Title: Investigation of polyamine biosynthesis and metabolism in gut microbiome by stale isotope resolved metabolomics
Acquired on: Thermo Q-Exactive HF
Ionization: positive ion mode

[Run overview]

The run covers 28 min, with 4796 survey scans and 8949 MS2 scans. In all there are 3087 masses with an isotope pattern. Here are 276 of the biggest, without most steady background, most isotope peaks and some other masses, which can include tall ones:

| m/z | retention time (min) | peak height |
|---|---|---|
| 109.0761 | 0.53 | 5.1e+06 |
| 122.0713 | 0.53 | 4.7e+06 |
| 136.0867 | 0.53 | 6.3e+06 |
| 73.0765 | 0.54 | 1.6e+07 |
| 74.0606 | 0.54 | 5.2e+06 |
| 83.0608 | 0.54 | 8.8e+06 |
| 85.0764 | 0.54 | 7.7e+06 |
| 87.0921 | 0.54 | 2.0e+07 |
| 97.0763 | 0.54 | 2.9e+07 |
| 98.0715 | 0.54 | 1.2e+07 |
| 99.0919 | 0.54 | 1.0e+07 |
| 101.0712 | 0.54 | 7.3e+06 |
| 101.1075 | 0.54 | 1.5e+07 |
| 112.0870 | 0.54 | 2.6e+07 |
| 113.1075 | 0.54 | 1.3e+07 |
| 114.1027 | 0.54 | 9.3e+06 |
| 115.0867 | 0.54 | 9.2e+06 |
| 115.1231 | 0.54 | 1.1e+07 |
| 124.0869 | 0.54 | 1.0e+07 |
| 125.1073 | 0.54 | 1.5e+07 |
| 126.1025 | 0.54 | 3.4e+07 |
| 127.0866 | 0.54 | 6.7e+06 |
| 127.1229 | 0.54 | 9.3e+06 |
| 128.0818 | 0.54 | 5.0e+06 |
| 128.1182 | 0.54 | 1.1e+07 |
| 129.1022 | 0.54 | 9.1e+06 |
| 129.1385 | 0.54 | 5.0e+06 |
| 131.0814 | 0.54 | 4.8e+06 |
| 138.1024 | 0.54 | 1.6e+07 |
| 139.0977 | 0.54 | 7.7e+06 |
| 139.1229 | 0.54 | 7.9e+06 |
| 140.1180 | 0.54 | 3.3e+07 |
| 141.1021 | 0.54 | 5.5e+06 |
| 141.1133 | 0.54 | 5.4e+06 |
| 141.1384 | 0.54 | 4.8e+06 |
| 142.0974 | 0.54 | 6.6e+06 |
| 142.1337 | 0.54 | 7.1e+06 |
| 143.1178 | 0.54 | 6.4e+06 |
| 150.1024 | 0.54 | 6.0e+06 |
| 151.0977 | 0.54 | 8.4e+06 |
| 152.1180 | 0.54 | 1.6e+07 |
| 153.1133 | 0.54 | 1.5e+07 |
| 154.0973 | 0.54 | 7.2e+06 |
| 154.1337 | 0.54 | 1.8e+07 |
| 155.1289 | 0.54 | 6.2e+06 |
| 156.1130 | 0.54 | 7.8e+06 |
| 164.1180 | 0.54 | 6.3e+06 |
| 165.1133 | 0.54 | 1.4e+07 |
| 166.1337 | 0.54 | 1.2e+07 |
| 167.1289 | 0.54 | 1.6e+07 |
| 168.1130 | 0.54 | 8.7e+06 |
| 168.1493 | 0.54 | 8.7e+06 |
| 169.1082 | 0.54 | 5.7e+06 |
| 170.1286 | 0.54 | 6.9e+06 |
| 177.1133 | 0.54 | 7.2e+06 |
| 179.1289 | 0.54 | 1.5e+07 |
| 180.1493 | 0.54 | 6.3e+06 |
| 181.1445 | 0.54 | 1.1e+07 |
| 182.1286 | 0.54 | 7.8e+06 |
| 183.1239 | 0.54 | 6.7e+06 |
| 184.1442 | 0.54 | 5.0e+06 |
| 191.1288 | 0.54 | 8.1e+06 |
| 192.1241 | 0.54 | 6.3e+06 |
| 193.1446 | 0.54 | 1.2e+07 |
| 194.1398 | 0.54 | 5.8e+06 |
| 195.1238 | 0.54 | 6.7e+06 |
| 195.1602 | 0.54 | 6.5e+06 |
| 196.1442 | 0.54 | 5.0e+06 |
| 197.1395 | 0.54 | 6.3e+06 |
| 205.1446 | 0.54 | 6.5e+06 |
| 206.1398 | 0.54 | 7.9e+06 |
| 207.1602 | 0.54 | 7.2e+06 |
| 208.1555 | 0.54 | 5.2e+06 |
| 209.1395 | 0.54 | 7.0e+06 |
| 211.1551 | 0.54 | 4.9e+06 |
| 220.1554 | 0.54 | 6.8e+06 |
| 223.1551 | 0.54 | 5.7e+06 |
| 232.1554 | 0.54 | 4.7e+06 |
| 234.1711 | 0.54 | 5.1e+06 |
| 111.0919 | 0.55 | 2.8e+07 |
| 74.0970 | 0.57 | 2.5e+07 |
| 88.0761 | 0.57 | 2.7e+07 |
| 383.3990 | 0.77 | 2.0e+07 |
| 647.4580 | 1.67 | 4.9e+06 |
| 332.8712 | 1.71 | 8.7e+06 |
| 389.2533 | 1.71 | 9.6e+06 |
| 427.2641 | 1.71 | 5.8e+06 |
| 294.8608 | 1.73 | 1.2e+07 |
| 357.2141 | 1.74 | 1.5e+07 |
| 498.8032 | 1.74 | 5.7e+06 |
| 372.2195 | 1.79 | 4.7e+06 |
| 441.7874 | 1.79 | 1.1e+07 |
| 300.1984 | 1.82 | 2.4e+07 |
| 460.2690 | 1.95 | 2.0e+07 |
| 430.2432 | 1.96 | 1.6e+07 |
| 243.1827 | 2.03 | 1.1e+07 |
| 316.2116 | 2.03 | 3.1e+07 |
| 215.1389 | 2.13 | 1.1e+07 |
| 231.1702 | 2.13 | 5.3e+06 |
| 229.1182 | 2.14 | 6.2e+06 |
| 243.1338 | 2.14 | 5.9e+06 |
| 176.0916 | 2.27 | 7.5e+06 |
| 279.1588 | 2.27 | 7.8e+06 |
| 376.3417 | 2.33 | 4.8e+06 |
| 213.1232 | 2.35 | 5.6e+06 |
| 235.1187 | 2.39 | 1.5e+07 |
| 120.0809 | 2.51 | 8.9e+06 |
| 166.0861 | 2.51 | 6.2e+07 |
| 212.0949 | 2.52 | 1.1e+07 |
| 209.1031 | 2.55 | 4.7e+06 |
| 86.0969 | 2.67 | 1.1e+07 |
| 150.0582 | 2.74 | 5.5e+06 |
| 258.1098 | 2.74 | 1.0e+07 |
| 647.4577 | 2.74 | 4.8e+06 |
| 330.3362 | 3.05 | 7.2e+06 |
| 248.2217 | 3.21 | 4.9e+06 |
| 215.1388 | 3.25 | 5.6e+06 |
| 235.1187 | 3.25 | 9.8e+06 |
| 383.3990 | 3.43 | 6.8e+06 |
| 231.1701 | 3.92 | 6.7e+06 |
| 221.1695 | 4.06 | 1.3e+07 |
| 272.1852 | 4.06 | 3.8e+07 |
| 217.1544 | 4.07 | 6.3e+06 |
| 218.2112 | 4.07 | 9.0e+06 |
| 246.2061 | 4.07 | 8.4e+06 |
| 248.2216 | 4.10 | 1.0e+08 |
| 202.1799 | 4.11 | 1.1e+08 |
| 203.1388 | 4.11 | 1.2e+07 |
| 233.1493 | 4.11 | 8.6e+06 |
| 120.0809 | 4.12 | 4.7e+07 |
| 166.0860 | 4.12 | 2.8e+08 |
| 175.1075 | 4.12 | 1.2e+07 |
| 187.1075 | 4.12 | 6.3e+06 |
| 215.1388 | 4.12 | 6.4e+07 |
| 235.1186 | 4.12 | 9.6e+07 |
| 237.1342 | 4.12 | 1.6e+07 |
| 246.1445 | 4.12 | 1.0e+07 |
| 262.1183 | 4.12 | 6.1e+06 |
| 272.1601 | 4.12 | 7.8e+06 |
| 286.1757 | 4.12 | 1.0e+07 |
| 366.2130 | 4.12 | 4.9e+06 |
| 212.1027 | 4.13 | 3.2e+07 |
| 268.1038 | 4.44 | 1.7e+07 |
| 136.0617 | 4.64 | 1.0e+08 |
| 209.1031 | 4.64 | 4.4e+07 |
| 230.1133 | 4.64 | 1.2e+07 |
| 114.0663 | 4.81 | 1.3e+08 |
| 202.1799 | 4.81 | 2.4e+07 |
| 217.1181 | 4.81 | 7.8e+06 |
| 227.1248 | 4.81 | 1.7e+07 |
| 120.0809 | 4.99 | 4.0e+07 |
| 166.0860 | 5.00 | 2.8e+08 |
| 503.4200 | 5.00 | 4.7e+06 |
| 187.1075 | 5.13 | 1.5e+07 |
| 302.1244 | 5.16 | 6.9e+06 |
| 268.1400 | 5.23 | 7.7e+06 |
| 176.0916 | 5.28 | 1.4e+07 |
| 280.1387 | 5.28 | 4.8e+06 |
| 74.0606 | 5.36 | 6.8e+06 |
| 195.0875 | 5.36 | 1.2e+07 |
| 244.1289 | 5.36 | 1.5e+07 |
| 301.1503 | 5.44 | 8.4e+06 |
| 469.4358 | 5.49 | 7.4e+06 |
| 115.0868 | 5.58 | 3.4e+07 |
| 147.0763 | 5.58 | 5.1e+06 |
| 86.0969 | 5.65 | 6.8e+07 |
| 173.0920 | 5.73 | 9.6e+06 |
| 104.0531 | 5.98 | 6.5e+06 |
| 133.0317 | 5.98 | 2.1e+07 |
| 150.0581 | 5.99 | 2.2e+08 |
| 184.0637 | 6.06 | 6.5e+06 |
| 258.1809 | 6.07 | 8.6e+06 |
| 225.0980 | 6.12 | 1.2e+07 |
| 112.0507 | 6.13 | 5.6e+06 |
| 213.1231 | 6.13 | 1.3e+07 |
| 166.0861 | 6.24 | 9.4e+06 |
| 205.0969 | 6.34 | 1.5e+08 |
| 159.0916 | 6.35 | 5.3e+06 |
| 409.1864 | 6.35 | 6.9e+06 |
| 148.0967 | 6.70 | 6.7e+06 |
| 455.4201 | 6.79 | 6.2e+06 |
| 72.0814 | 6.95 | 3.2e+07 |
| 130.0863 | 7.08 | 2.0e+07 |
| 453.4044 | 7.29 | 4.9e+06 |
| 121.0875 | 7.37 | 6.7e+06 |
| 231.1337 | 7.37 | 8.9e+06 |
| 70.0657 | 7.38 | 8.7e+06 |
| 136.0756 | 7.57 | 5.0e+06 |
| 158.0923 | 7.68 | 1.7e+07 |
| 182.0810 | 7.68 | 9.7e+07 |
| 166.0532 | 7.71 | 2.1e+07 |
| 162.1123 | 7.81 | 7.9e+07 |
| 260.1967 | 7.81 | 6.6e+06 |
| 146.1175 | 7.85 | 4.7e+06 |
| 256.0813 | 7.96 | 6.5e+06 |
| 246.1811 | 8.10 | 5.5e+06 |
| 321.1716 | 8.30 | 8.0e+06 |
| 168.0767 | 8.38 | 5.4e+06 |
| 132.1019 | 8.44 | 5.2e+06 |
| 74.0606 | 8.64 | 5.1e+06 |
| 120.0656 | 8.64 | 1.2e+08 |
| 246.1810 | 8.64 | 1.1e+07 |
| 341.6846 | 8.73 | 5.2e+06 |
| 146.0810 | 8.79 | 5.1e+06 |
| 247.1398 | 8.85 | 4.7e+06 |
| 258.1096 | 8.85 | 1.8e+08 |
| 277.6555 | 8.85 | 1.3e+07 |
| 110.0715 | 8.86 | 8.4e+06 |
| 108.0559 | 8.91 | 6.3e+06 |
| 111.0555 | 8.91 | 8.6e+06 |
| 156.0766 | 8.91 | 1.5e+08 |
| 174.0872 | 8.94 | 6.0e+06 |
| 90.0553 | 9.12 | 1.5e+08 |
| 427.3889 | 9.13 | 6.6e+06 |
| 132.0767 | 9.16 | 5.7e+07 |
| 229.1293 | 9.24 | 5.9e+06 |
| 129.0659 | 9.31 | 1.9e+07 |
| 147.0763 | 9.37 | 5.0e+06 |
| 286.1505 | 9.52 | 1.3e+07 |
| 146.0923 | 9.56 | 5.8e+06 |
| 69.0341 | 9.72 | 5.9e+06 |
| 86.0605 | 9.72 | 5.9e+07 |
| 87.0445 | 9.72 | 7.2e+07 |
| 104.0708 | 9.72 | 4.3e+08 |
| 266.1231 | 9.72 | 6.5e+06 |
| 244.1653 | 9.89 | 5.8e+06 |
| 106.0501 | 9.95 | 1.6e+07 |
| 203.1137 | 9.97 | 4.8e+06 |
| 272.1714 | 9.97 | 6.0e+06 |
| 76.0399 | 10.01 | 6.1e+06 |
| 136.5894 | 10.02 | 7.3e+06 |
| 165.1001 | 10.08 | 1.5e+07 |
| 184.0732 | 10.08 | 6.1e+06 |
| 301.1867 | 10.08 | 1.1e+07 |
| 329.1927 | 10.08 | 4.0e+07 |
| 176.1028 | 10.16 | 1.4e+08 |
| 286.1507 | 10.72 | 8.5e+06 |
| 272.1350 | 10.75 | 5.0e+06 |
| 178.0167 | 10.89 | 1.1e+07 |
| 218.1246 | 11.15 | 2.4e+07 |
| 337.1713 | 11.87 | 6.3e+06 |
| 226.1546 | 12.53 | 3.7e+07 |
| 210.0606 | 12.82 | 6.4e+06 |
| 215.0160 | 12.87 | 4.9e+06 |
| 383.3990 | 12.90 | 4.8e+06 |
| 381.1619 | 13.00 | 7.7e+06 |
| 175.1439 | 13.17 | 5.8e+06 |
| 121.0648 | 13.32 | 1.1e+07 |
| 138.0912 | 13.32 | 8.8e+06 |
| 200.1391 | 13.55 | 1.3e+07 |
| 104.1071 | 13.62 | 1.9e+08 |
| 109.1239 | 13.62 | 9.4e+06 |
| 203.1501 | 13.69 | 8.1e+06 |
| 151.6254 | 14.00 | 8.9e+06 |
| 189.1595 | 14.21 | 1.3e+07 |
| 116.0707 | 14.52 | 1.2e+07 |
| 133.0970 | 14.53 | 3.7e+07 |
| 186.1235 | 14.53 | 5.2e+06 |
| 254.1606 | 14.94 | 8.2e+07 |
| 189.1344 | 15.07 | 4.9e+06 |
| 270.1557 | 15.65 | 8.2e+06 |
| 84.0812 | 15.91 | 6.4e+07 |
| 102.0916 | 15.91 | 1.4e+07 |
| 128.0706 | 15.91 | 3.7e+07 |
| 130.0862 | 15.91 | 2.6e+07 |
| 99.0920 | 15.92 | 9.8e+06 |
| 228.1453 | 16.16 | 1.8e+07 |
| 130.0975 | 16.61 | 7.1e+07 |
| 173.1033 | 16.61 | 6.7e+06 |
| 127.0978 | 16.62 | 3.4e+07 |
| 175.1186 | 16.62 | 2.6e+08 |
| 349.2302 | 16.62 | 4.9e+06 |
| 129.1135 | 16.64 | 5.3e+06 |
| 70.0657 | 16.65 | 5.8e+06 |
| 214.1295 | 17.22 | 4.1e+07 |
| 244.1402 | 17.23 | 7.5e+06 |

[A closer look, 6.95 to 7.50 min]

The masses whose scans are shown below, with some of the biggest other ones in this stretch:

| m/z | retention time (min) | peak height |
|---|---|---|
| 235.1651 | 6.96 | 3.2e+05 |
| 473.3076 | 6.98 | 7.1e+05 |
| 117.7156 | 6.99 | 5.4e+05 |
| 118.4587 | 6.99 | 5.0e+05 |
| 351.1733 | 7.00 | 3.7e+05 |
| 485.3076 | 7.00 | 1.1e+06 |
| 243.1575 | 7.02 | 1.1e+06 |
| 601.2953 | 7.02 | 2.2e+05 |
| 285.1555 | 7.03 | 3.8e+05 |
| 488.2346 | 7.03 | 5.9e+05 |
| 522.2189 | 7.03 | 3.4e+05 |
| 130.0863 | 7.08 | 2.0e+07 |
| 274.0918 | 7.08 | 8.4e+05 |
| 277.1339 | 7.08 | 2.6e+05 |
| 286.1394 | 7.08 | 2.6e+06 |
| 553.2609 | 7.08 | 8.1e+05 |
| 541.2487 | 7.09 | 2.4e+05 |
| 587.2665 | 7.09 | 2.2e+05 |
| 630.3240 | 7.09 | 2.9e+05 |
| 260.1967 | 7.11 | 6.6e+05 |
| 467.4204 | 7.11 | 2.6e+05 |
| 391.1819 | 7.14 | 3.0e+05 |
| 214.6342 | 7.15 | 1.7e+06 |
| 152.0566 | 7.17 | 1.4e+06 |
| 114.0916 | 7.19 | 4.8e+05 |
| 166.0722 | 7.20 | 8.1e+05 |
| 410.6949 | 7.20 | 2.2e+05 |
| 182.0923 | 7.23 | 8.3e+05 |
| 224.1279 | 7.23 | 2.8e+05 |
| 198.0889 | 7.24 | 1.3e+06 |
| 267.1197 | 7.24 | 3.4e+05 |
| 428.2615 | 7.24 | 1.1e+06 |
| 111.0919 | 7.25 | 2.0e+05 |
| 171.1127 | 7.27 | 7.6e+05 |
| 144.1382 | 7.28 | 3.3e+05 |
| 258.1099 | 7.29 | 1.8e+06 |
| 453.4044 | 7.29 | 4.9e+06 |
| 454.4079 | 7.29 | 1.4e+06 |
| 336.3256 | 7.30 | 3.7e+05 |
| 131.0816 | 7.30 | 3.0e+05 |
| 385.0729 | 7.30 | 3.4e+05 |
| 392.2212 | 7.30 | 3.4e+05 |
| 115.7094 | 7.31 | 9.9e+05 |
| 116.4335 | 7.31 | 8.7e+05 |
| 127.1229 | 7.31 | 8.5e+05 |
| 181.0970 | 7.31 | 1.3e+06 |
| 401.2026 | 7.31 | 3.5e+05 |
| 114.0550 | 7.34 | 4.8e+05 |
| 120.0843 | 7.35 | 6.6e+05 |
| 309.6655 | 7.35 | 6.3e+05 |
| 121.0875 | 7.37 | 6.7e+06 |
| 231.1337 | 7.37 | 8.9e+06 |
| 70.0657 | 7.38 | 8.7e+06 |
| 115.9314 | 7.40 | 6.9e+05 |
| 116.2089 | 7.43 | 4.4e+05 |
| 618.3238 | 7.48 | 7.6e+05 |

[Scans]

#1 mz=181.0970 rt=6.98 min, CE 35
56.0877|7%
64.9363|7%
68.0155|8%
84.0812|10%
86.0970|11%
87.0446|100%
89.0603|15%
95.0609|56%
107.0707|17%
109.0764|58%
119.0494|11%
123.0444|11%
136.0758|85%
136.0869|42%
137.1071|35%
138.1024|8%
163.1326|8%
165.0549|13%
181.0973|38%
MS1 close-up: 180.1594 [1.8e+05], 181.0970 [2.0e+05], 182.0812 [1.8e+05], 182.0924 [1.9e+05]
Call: Ion formula C9H13N2O2+; adduct and structure open. (p = 0.99).
Annotated peaks: 84.0812: C5H10N+ | 87.0446: C4H7O2+ | 95.0609: C5H7N2+ | 109.0764: C6H9N2+ | 119.0494: C8H7O+ | 123.0444: C7H7O2+ | 136.0758: C8H10NO+ | 137.1071: C8H13N2+ | 181.0973: C9H13N2O2+ (precursor)

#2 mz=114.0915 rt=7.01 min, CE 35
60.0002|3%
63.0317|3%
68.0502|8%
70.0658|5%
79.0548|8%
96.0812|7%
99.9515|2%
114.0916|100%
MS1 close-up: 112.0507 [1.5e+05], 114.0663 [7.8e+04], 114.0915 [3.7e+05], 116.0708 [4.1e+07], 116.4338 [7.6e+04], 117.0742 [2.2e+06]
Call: Ion formula C6H12NO+; adduct and structure open. (p = 0.99).
Annotated peaks: 68.0502: C4H6N+ | 70.0658: C4H8N+ | 79.0548: C6H7+ | 96.0812: C6H10N+ | 114.0916: C6H12NO+ (precursor)

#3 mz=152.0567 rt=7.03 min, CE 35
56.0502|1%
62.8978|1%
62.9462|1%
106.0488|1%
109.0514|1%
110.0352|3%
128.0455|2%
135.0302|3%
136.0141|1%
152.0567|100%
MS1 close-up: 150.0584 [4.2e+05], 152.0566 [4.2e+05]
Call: Ion formula C5H6N5O+; adduct and structure open. (p = 1.00).
Annotated peaks: 56.0502: C3H6N+ | 109.0514: C4H5N4+ | 110.0352: C4H4N3O+ | 135.0302: C5H3N4O+ | 152.0567: C5H6N5O+ (precursor)

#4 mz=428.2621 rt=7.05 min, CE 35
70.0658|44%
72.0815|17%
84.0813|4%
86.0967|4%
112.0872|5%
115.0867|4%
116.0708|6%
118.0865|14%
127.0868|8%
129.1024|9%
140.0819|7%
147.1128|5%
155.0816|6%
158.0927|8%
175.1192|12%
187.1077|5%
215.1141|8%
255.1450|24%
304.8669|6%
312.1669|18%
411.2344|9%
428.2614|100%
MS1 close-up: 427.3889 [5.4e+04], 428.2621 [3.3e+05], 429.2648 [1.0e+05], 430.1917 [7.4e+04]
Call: Ion C18H34N7O5+, likely [M+H]+ of C18H33N7O5; structure open. (p = 0.95).
Annotated peaks: 70.0658: C4H8N+ | 72.0815: C4H10N+ | 84.0813: C5H10N+ | 86.0967: C5H12N+ | 112.0872: C5H10N3+ | 115.0867: C5H11N2O+ | 116.0708: C5H10NO2+ | 118.0865: C5H12NO2+ | 127.0868: C6H11N2O+ | 129.1024: C6H13N2O+ | 140.0819: C6H10N3O+ | 147.1128: C6H15N2O2+ | 155.0816: C7H11N2O2+ | 158.0927: C6H12N3O2+ | 175.1192: C6H15N4O2+ | 187.1077: C8H15N2O3+ | 215.1141: C8H15N4O3+ | 255.1450: C11H19N4O3+ | 312.1669: C13H22N5O4+ | 411.2344: C18H31N6O5+ | 428.2614: C18H34N7O5+ (precursor)

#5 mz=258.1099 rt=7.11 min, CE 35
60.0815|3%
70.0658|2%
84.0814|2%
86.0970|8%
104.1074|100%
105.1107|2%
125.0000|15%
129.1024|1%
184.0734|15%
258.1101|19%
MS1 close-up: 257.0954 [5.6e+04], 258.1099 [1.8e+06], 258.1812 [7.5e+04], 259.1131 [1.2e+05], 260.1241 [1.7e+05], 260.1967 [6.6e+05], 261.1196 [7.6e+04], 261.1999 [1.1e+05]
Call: C8H21NO6P, seen as [M]+. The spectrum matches Glycero-3-phosphocholine, C(O)(CO)COP(=O)(O)OCC[N+](C)(C)C (MSI level 2).
Annotated peaks: 60.0815: C3H10N+ | 86.0970: C5H12N+ | 104.1074: C5H14NO+ | 125.0000: C2H6O4P+ | 184.0734: C5H15NO4P+ | 258.1101: C8H21NO6P+ (precursor)

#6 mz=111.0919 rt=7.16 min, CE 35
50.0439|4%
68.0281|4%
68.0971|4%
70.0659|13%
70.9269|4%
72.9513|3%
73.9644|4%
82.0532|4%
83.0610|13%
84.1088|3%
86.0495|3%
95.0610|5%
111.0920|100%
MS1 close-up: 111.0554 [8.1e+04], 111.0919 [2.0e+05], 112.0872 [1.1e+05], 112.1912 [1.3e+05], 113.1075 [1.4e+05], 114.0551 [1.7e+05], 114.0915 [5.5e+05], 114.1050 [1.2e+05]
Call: Ion formula probably C6H11N2+. (p = 0.59).
Chance of each structure for C6H11N2 [M]+: 1-Ethyl-3-methylimidazolium, CCn1cc[n+](C)c1, p=0.39 | something else, p=0.61
Annotated peaks: 70.0659: C4H8N+ | 83.0610: C4H7N2+ | 95.0610: C5H7N2+ | 111.0920: C6H11N2+ (precursor)

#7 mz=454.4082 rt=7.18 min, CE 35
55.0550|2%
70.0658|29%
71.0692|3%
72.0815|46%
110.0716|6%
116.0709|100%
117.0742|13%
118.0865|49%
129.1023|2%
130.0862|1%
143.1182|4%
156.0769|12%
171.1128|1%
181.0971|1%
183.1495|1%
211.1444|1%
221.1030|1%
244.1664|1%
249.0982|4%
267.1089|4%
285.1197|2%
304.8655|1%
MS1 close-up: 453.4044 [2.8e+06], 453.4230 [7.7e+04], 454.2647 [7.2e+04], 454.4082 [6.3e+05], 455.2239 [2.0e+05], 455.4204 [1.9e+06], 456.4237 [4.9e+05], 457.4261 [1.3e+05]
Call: Small ions: 156.0769 C6H10N3O2+, 118.0865 C5H12NO2+, 116.0709 C5H10NO2+, 110.0716 C5H8N3+, 72.0815 C4H10N+, 70.0658 C4H8N+. Possible markers: 70.0658 (proline immonium). No formula scored well. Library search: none.

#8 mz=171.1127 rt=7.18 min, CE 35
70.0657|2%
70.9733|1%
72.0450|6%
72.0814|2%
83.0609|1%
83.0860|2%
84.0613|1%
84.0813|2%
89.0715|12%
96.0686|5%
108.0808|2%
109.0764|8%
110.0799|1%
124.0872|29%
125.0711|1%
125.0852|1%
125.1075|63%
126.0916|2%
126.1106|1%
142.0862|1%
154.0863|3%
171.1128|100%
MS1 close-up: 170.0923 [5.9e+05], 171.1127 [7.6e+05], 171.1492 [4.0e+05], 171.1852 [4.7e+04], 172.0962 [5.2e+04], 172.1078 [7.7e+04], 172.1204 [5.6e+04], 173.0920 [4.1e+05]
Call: Ion C8H15N2O2+, likely [M+H]+ of C8H14N2O2; structure open. (p = 0.80).
Annotated peaks: 72.0450: C3H6NO+ | 89.0715: C3H9N2O+ | 109.0764: C6H9N2+ | 125.1075: C7H13N2+ | 154.0863: C8H12NO2+ | 171.1128: C8H15N2O2+ (precursor)

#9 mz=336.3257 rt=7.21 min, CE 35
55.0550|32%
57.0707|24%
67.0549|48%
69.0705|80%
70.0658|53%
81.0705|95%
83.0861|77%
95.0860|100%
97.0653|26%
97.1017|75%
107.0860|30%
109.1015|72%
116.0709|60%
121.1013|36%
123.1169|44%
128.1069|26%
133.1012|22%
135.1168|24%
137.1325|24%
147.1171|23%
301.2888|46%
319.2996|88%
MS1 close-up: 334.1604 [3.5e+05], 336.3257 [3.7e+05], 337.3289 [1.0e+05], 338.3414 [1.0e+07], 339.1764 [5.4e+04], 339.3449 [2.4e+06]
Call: A weak lead: FA 22:2 amide, C22H41NO, [M+H]+. (p = 0.89).
Annotated peaks: 55.0550: C4H7+ | 57.0707: C4H9+ | 67.0549: C5H7+ | 69.0705: C5H9+ | 70.0658: C4H8N+ | 81.0705: C6H9+ | 83.0861: C6H11+ | 95.0860: C7H11+ | 97.0653: C6H9O+ | 97.1017: C7H13+ | 107.0860: C8H11+ | 109.1015: C8H13+ | 121.1013: C9H13+ | 123.1169: C9H15+ | 128.1069: C7H14NO+ | 133.1012: C10H13+ | 135.1168: C10H15+ | 137.1325: C10H17+ | 147.1171: C11H15+ | 301.2888: C22H37+ | 319.2996: C22H39O+

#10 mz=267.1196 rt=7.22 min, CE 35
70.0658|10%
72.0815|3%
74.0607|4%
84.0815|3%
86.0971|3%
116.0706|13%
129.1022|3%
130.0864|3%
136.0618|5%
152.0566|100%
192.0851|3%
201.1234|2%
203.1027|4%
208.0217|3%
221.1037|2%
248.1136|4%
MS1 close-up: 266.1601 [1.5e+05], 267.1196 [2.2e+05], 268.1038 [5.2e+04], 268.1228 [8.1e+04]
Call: Small ions: 136.0618 C5H6N5+, 116.0706 C5H10NO2+, 70.0658 C4H8N+. No formula scored well. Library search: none.

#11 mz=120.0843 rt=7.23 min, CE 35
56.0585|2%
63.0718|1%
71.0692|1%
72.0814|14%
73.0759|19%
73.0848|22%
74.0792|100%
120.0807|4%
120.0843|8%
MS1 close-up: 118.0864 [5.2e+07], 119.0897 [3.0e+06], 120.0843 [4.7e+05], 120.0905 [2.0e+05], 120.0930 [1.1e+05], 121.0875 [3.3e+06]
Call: Neutral losses: CH2O2 to 74.0792, CH4S to 72.0814. Small ions: 72.0814 C4H10N+. No formula scored well. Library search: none.

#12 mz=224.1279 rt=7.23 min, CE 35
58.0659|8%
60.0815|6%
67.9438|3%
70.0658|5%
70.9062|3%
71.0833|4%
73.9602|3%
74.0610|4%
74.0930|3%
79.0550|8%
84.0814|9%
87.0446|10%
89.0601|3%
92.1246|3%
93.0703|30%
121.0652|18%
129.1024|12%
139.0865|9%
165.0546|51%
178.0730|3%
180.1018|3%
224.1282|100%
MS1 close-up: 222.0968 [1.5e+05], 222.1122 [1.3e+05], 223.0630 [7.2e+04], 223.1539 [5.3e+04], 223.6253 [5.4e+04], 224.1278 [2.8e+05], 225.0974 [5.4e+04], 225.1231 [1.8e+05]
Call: Ion formula probably C12H18NO3+. The call may need more than this one scan. (p = 0.84).
Annotated peaks: 58.0659: C3H8N+ | 60.0815: C3H10N+ | 70.0658: C4H8N+ | 74.0610: C3H8NO+ | 79.0550: C6H7+ | 84.0814: C5H10N+ | 87.0446: C4H7O2+ | 93.0703: C7H9+ | 121.0652: C8H9O+ | 165.0546: C9H9O3+ | 180.1018: C10H14NO2+ | 224.1282: C12H18NO3+ (precursor)

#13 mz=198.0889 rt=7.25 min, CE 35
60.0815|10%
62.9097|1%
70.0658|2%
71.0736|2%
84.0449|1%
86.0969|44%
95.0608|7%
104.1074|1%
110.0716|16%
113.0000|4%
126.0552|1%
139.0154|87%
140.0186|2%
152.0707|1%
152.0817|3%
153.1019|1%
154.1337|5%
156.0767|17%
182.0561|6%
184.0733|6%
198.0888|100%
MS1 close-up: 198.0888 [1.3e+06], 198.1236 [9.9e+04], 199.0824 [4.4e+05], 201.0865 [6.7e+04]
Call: Ion formula C6H17NO4P+; adduct and structure open. (p = 1.00).
Annotated peaks: 60.0815: C3H10N+ | 86.0969: C5H12N+ | 113.0000: CH6O4P+ | 139.0154: C3H8O4P+ | 184.0733: C5H15NO4P+ | 198.0888: C6H17NO4P+ (precursor)

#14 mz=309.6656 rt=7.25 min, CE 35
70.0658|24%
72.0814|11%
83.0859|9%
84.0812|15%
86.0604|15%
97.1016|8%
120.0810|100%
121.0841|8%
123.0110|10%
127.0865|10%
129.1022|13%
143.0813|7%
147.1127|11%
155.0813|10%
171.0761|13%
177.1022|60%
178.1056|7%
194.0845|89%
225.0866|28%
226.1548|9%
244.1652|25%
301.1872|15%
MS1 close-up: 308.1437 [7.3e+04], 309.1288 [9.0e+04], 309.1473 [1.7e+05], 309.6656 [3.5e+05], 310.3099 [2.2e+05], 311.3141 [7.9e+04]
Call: Small ions: 97.1016 C7H13+, 86.0604 C4H8NO+, 84.0812 C5H10N+, 83.0859 C6H11+, 72.0814 C4H10N+, 70.0658 C4H8N+. Possible markers: 84.0812 (lysine or pipecolate immonium), 70.0658 (proline immonium). No formula scored well. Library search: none. The spectrum may be mixed.

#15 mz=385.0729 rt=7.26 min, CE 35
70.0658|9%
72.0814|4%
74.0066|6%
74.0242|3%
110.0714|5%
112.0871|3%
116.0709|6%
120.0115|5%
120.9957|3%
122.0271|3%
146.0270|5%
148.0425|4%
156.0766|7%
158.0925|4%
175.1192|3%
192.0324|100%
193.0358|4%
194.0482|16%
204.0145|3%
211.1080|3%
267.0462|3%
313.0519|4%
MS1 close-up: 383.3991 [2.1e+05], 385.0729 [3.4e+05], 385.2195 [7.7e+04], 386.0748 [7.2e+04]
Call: Ion C12H21N2O8S2+, likely [M+H]+ of C12H20N2O8S2; structure open. This scan alone may not settle the call. (p = 0.85).
Chance of each structure for C12H20N2O8S2 [M+H]+: CC(O)C(=O)NC(CSSCC(NC(=O)C(C)O)C(=O)O)C(=O)O (in silico), p=0.12 | something else, p=0.88
Annotated peaks: 70.0658: C4H8N+ | 74.0066: C2H4NS+ | 116.0709: C5H10NO2+ | 120.0115: C3H6NO2S+ | 146.0270: C5H8NO2S+ | 194.0482: C6H12NO4S+

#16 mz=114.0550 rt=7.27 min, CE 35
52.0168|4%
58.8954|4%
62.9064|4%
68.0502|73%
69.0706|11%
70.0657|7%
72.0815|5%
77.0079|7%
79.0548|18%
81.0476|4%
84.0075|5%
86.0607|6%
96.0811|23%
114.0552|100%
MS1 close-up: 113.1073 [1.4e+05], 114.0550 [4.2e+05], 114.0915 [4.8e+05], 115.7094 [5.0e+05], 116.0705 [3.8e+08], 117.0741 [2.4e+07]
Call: Ion C5H8NO2+, likely [M+H]+ of C5H7NO2; structure open. (p = 0.85) The spectrum may be mixed.
Chance of each structure: 1-Pyrroline-5-carboxylic acid, O=C(O)C1CCC=N1 as [M+H]+, p=0.25 | 4-hydroxyproline, O=C(O)C1CC(O)CN1 as [M+H-H2O]+, p=0.10 | Propargylglycine, C#CCC(N)C(=O)O as [M+H]+, p=0.06 | something else, p=0.59
Annotated peaks: 68.0502: C4H6N+ | 70.0657: C4H8N+ | 84.0075: C3H2NO2+ | 86.0607: C4H8NO+ | 114.0552: C5H8NO2+ (precursor)

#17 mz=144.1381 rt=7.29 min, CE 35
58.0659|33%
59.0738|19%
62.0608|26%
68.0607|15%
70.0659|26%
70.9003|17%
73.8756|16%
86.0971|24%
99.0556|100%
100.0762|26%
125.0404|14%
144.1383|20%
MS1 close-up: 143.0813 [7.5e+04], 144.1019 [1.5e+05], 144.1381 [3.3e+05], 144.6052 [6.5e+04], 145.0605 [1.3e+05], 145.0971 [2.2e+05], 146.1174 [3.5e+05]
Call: Ion formula C8H18NO+; adduct and structure open.

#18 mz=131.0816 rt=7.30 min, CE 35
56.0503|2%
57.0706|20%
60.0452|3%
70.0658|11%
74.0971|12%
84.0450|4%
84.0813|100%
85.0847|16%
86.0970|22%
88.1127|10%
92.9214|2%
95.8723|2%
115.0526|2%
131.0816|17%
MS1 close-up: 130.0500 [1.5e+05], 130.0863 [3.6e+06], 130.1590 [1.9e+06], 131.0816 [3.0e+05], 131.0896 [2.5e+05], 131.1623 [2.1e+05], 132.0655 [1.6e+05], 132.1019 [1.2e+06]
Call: Ion formula C5H11N2O2+; adduct and structure open. The spectrum may be mixed.

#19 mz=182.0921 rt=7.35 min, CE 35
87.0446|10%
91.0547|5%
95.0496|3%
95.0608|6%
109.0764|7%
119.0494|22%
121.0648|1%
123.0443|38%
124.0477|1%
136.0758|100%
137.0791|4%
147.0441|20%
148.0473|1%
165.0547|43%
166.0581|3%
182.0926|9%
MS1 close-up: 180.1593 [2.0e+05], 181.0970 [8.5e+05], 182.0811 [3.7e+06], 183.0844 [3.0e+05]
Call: Ion formula probably C8H12N3O2+. The spectrum may be mixed.

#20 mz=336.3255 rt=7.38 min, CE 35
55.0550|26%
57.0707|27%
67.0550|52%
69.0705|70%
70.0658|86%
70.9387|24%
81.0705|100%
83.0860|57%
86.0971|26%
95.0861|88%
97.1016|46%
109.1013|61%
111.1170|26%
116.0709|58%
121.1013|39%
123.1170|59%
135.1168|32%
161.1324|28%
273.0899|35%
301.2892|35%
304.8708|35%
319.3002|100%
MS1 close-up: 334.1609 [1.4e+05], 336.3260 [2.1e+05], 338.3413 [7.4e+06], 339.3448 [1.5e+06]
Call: A weak lead: FA 22:2 amide, C22H41NO, [M+H]+. (p = 0.63).
Annotated peaks: 55.0550: C4H7+ | 57.0707: C4H9+ | 67.0550: C5H7+ | 69.0705: C5H9+ | 70.0658: C4H8N+ | 81.0705: C6H9+ | 83.0860: C6H11+ | 86.0971: C5H12N+ | 95.0861: C7H11+ | 97.1016: C7H13+ | 109.1013: C8H13+ | 111.1170: C8H15+ | 121.1013: C9H13+ | 123.1170: C9H15+ | 135.1168: C10H15+ | 161.1324: C12H17+ | 301.2892: C22H37+ | 319.3002: C22H39O+

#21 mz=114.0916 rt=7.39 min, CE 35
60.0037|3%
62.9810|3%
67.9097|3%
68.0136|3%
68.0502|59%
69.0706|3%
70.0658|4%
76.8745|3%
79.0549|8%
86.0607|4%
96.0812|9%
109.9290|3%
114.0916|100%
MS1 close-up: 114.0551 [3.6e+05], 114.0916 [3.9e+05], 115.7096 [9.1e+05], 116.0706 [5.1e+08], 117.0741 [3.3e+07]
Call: Ion formula C6H12NO+; adduct and structure open. (p = 1.00).
Chance of each structure: Aminocaproic acid, NCCCCCC(=O)O as [M+H-H2O]+, p=0.28 | Caprolactam, OC1=NCCCCC1 as [M+H]+, p=0.17 | Leucine, CC(C)CC(N)C(=O)O as [M+H-H2O]+, p=0.03 | something else, p=0.52
Annotated peaks: 68.0502: C4H6N+ | 69.0706: C5H9+ | 70.0658: C4H8N+ | 79.0549: C6H7+ | 86.0607: C4H8NO+ | 96.0812: C6H10N+ | 114.0916: C6H12NO+ (precursor)

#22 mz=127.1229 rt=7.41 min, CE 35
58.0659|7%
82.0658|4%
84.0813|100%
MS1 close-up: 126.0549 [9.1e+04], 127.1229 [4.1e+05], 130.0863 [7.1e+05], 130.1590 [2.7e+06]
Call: Ion C7H15N2+, likely [M+H]+ of C7H14N2; structure open. (p = 0.89).
Annotated peaks: 58.0659: C3H8N+ | 84.0813: C5H10N+

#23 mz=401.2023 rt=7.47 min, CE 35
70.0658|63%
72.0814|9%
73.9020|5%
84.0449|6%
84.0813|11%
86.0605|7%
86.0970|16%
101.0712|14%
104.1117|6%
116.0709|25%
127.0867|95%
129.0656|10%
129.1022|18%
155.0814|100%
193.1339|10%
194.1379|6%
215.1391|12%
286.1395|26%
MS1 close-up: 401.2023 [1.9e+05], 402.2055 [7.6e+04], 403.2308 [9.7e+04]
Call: Ion C17H29N4O7+, likely [M+H]+ of C17H28N4O7; structure open. (p = 0.89). Likely class: Polypeptides.
Annotated peaks: 70.0658: C4H8N+ | 72.0814: C4H10N+ | 84.0449: C4H6NO+ | 84.0813: C5H10N+ | 86.0605: C4H8NO+ | 86.0970: C5H12N+ | 101.0712: C4H9N2O+ | 116.0709: C5H10NO2+ | 127.0867: C6H11N2O+ | 129.0656: C5H9N2O2+ | 129.1022: C6H13N2O+ | 155.0814: C7H11N2O2+ | 193.1339: C11H17N2O+ | 215.1391: C10H19N2O3+ | 286.1395: C12H20N3O5+

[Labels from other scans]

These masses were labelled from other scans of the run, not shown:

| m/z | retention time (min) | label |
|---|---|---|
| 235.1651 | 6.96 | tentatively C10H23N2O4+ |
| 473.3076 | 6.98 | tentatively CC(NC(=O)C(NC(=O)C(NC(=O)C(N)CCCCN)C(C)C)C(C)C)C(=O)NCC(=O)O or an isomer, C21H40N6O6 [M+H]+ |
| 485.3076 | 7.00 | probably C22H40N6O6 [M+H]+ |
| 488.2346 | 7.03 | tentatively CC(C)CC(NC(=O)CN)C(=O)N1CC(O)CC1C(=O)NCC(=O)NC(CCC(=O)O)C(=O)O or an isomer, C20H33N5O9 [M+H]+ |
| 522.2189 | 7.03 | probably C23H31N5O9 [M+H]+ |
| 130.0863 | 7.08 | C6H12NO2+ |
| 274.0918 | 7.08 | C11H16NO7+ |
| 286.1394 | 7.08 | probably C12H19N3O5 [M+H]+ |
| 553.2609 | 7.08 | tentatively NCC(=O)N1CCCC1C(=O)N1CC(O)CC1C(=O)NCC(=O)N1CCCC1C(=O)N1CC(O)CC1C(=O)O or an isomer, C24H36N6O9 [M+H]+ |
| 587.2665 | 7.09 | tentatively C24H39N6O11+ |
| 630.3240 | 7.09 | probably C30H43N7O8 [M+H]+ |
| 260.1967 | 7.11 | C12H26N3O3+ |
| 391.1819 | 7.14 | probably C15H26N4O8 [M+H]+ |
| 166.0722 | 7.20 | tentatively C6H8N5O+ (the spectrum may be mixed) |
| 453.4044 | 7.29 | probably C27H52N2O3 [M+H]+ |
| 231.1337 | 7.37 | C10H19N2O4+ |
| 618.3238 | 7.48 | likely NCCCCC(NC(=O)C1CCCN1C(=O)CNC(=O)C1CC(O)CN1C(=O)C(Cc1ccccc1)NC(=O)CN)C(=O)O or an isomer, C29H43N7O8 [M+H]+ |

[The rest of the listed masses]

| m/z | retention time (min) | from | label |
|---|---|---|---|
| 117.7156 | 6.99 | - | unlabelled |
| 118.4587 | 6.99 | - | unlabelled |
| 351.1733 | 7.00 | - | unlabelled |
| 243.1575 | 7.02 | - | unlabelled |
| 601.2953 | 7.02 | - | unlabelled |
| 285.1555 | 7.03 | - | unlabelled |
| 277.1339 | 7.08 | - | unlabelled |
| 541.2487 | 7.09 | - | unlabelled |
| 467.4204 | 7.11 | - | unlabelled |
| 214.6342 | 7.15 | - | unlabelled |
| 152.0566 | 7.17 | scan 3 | C5H6N5O+ |
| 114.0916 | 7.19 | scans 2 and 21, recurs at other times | C6H12NO+ (perhaps background, or a peak's tail) |
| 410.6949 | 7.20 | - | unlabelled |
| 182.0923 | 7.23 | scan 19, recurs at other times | tentatively C8H12N3O2+ (the spectrum may be mixed) (perhaps background, or a peak's tail) |
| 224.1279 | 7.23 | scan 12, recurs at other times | tentatively C12H18NO3+ (perhaps background, or a peak's tail) |
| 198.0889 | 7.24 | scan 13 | C6H17NO4P+ |
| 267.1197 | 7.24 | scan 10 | unlabelled |
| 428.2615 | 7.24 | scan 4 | probably C18H33N7O5 [M+H]+ |
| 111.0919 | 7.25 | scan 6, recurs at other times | tentatively C6H11N2+ (perhaps background, or a peak's tail) |
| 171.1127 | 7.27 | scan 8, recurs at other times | probably C8H14N2O2 [M+H]+ (perhaps background, or a peak's tail) |
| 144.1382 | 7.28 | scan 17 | probably C8H18NO+ |
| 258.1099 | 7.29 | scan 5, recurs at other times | putatively Glycero-3-phosphocholine, C8H21NO6P [M]+ (perhaps background, or a peak's tail) |
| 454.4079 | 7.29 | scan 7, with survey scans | probably an isotope peak of 453.4044 |
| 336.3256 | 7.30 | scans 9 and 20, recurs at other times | tentatively FA 22:2 amide, C22H41NO [M+H]+, usually a lab contaminant (perhaps background, or a peak's tail) |
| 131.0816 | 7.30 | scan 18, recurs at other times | probably C5H11N2O2+ (the spectrum may be mixed) (perhaps background, or a peak's tail) |
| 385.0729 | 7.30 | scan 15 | probably C12H20N2O8S2 [M+H]+ |
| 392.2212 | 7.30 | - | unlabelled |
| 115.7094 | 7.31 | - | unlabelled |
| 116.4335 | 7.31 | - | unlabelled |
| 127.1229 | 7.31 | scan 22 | probably C7H14N2 [M+H]+ |
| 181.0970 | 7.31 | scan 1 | C9H13N2O2+ |
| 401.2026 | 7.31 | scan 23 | probably C17H28N4O7 [M+H]+ |
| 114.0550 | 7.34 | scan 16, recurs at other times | probably C5H7NO2 [M+H]+ (the spectrum may be mixed) (perhaps background, or a peak's tail) |
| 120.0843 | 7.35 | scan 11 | unlabelled |
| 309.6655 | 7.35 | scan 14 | unlabelled |
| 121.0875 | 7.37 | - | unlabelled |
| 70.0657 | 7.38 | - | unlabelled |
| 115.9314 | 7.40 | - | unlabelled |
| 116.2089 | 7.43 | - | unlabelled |